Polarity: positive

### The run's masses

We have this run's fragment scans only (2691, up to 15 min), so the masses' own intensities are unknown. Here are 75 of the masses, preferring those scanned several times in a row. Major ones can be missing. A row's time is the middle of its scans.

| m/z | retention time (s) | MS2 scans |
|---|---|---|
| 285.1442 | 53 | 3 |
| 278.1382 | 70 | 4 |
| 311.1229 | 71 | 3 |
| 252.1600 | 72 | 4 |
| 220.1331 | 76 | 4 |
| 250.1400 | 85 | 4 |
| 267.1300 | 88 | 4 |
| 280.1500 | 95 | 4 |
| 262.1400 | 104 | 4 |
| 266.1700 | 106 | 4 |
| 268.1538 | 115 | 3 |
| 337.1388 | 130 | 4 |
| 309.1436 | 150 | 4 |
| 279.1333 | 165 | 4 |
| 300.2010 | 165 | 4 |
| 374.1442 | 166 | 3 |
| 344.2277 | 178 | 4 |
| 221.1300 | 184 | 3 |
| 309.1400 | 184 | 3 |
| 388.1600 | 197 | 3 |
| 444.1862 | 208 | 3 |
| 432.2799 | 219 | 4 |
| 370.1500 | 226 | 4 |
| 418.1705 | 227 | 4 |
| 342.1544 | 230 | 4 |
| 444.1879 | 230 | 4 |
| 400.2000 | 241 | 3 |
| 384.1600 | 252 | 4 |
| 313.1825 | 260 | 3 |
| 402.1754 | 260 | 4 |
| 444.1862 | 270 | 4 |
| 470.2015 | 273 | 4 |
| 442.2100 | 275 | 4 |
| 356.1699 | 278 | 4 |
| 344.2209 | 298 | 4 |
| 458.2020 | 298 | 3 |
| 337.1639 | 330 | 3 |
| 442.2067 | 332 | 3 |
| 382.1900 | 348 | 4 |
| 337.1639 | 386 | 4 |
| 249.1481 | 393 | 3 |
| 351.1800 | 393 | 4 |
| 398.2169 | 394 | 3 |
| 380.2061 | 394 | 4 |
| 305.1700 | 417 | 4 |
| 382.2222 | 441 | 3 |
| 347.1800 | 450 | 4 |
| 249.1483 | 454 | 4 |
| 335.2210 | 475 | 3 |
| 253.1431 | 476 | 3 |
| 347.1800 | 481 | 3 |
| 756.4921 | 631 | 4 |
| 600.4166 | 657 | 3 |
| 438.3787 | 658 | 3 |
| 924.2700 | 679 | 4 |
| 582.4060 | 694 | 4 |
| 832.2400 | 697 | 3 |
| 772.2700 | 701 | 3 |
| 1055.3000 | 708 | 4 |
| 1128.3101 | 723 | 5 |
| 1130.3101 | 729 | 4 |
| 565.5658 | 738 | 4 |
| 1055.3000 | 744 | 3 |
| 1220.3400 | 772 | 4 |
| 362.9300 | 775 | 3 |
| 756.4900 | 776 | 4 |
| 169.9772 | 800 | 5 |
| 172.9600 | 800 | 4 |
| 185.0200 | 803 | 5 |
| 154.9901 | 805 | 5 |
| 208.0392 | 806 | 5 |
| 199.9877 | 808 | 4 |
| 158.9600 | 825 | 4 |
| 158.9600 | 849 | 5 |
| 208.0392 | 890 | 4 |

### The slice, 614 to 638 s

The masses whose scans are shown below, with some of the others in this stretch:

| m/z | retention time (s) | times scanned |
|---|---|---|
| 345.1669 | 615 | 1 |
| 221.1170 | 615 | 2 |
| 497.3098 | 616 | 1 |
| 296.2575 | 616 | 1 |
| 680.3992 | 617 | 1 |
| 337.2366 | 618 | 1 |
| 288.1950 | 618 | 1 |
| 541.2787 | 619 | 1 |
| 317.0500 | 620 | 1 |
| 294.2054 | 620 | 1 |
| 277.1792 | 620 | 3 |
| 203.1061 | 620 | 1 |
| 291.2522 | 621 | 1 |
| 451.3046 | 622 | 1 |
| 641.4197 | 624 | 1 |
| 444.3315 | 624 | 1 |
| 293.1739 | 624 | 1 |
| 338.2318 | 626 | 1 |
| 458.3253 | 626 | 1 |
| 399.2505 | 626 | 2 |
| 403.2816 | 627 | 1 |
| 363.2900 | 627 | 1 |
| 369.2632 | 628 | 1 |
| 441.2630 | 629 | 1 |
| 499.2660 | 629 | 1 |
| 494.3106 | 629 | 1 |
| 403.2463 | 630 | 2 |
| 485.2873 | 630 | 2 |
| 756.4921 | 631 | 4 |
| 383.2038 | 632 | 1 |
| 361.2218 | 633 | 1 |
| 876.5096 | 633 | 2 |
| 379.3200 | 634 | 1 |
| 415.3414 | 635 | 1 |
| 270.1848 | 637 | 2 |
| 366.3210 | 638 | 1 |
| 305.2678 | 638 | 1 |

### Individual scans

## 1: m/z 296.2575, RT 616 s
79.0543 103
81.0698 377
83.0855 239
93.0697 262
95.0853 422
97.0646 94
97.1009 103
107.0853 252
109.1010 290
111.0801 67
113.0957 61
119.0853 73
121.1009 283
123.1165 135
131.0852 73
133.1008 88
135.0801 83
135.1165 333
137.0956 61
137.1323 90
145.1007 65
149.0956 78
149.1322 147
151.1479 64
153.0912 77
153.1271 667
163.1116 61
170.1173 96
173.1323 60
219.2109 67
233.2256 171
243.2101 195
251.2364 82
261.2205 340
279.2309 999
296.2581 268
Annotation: Assigned ions: 279.2309 C18H31O2+, 261.2205 C18H29O+, 153.1271 C10H17O+, 135.1165 C10H15+, 95.0853 C7H11+, 81.0698 C6H9+. The ion is C18H34NO2+.

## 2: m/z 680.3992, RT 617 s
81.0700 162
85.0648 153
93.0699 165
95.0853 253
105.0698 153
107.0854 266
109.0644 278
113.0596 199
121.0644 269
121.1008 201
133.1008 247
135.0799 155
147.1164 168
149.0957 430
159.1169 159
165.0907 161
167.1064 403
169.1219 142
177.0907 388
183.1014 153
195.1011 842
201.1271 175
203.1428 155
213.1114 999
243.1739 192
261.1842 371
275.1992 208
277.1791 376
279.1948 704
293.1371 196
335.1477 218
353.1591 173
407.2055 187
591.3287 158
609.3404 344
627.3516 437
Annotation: Peaks explained: 627.3516 C36H51O9+, 279.1948 C17H27O3+, 213.1114 C11H17O4+, 195.1011 C11H15O3+. Ion C36H58NO11+, likely [M+NH4]+ of C36H54O11; structure open.
Ranked candidates for C36H54O11 [M+NH4]+:
- 0.29 CCCCC1(OC(=O)CCC(=O)O)CCC2(CCC(C)C(CC=C(C)C=CC(O)C(C)C=CC(=O)O)O2)OC1CCC(C)=CC(=O)O
- 0.71 none of these

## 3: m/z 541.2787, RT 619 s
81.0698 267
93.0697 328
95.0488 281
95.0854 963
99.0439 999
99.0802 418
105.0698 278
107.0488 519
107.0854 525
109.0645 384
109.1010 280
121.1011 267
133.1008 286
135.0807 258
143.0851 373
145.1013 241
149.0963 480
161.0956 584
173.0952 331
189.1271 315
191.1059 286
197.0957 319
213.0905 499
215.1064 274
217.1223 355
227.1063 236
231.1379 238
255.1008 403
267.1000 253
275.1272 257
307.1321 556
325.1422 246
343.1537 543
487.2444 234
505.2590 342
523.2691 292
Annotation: Peaks explained: 343.1537 C20H23O5+, 307.1321 C20H19O3+, 161.0956 C11H13O+, 107.0854 C8H11+, 99.0439 C5H7O2+, 95.0854 C7H11+. The ion is C31H41O8+.

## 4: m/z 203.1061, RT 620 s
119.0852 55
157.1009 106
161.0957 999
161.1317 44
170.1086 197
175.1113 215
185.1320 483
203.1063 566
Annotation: Assigned ions: 175.1113 C12H15O+, 161.0957 C11H13O+, 157.1009 C12H13+, 119.0852 C9H11+. The ion is C13H15O2+.

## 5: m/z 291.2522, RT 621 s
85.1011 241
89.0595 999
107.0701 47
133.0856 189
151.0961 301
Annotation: Assigned product ions: 151.0961 C6H15O4+, 107.0701 C4H11O3+, 85.1011 C6H13+. Ion C16H35O4+, likely [M+H]+ of C16H34O4; structure open. Likely class: Organooxygen compounds.

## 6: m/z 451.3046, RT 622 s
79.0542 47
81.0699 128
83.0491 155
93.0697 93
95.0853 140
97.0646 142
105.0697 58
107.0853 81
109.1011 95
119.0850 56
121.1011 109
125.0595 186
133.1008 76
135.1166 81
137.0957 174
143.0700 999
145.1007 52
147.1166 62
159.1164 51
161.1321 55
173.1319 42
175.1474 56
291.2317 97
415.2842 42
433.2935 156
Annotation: Peaks explained: 143.0700 C7H11O3+, 137.0957 C9H13O+, 125.0595 C7H9O2+. The ion is C26H43O6+.

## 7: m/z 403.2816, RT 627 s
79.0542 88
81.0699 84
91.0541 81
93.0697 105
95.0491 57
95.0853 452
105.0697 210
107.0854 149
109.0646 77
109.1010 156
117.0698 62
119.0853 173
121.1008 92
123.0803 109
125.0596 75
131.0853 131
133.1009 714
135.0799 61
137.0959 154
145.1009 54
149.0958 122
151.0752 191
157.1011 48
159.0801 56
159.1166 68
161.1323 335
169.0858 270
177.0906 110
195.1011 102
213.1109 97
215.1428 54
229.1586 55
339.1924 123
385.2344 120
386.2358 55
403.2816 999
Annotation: The ion is C23H40NaO4+. Another ion of the same compound would help confirm this.

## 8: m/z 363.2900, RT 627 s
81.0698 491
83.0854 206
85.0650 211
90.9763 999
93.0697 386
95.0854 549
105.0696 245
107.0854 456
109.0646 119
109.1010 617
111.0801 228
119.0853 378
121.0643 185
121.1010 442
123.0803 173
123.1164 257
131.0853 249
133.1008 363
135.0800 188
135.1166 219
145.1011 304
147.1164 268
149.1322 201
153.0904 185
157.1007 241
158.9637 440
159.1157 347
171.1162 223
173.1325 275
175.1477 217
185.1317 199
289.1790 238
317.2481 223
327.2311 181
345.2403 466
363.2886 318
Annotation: Mass differences fit C2H6O to 317.2481. Assigned product ions: 109.1010 C8H13+, 107.0854 C8H11+, 95.0854 C7H11+, 81.0698 C6H9+. Tentative composition C23H39O3+.

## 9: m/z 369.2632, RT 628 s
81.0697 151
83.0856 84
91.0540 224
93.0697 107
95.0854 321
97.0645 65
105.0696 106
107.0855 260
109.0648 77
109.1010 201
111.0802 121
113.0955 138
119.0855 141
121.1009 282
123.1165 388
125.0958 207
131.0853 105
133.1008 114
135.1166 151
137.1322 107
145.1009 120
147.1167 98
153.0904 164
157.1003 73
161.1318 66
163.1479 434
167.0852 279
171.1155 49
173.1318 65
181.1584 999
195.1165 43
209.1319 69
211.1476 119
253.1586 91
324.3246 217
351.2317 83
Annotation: Tentative composition C21H37O5+.

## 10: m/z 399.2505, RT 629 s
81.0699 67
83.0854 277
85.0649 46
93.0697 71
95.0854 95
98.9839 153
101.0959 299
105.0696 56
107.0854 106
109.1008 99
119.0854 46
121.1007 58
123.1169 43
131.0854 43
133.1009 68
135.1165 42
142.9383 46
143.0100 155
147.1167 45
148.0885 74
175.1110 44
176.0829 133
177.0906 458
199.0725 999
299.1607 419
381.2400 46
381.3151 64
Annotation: Assigned product ions: 199.0725 C6H16O5P+, 177.0906 C11H13O2+. Likely Tri(butoxyethyl)phosphate, CCCCOCCOP(=O)(OCCOCCCC)OCCOCCCC (C18H39O7P, [M+H]+). Likely class: Organic phosphoric acids and derivatives.
Ranked candidates for C18H39O7P [M+H]+:
- 0.87 Tri(butoxyethyl)phosphate, CCCCOCCOP(=O)(OCCOCCCC)OCCOCCCC
- 0.13 none of these

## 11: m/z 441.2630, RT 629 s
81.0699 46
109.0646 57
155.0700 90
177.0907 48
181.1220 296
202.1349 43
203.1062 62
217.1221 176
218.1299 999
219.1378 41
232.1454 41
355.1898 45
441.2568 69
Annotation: The ion is C27H37O5+.

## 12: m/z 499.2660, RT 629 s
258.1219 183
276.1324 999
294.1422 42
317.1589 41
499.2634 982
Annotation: Ion C27H40NaO7+, likely [M+Na]+ of C27H40O7; structure open. Another ion of the same compound would help confirm this.

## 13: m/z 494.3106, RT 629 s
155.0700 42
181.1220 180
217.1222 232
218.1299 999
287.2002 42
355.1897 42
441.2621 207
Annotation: Appears at about the same time as scan 12, and the two masses fit one molecule, C27H40O7, as [M+Na]+ there and [M+NH4]+ here. So this ion is probably C27H44NO7+.

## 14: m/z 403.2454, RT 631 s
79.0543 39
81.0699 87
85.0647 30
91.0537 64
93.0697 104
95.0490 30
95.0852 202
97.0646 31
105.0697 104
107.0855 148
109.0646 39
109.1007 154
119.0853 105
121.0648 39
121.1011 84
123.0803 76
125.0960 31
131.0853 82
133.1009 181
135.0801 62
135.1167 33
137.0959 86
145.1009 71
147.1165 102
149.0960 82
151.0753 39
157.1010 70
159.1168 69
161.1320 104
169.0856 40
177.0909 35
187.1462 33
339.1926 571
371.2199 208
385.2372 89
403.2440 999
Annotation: Mass differences fit CH4O to 371.2199. Assigned product ions: 109.1007 C8H13+, 95.0852 C7H11+. Tentative composition C22H36NaO5+.

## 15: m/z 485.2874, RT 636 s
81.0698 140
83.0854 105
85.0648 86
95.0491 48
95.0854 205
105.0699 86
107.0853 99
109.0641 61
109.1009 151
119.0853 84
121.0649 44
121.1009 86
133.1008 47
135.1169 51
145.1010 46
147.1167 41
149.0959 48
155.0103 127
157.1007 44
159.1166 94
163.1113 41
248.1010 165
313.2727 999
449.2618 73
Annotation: Peaks explained: 313.2727 C19H37O3+, 109.1009 C8H13+, 95.0854 C7H11+, 81.0698 C6H9+. Probably LPG 16:0, C22H45O9P, as [M+H]+.

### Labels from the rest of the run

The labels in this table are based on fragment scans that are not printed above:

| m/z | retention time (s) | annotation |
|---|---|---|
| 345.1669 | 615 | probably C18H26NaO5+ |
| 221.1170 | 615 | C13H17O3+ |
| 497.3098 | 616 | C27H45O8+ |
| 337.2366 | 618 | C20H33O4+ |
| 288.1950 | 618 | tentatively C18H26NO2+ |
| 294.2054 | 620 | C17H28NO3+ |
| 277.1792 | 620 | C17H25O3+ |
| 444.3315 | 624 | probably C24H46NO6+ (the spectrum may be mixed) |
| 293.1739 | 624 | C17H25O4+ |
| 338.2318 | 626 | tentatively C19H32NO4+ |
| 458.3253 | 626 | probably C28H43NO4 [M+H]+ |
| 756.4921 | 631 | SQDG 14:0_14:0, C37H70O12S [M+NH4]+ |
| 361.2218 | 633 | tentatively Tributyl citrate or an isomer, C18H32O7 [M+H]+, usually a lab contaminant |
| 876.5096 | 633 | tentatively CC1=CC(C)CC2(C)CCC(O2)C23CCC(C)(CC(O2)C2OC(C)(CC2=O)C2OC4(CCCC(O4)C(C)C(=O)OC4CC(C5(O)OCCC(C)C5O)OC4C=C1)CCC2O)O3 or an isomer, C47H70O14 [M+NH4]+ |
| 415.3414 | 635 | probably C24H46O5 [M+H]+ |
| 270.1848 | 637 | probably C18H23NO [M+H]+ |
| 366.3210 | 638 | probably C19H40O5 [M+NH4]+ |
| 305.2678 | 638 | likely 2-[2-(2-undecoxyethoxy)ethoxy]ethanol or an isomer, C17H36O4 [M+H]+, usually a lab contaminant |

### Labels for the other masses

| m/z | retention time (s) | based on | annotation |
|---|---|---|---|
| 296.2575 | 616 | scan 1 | C18H34NO2+ |
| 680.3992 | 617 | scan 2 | probably C36H54O11 [M+NH4]+ |
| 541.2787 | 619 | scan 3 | C31H41O8+ |
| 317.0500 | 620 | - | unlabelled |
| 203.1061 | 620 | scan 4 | C13H15O2+ |
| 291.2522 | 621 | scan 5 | probably C16H34O4 [M+H]+ |
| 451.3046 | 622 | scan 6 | C26H43O6+ |
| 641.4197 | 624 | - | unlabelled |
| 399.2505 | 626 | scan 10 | likely Tri(butoxyethyl)phosphate, C18H39O7P [M+H]+, usually a lab contaminant |
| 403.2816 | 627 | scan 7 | probably C23H40NaO4+ |
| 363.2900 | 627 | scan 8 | tentatively C23H39O3+ |
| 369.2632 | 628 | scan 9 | tentatively C21H37O5+ |
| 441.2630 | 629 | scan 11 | C27H37O5+ |
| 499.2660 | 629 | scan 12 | probably C27H40O7 [M+Na]+ |
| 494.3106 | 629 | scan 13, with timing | probably [M+NH4]+ of the molecule that gives 499.2660 (C27H40O7) |
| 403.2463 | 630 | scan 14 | tentatively C22H36NaO5+ |
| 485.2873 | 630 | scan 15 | likely LPG 16:0, C22H45O9P [M+H]+ |
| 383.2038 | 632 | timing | probably [M+Na]+ of the molecule that gives 361.2218 (tentatively Tributyl citrate or an isomer), usually a lab contaminant |
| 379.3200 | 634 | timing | probably [M+H-2H2O]+ of the molecule that gives 415.3414 (C24H46O5) |

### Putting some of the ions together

- At 629 s, 2 masses probably come from one molecule, C27H40O7: 499.2660 [M+Na]+ and 494.3106 [M+NH4]+.
- At 633 s, 2 masses probably come from one molecule, tentatively Tributyl citrate or an isomer (C18H32O7), usually a lab contaminant: 361.2218 [M+H]+ and 383.2038 [M+Na]+.
- At 635 s, 2 masses probably come from one molecule, C24H46O5: 415.3414 [M+H]+ and 379.3200 [M+H-2H2O]+.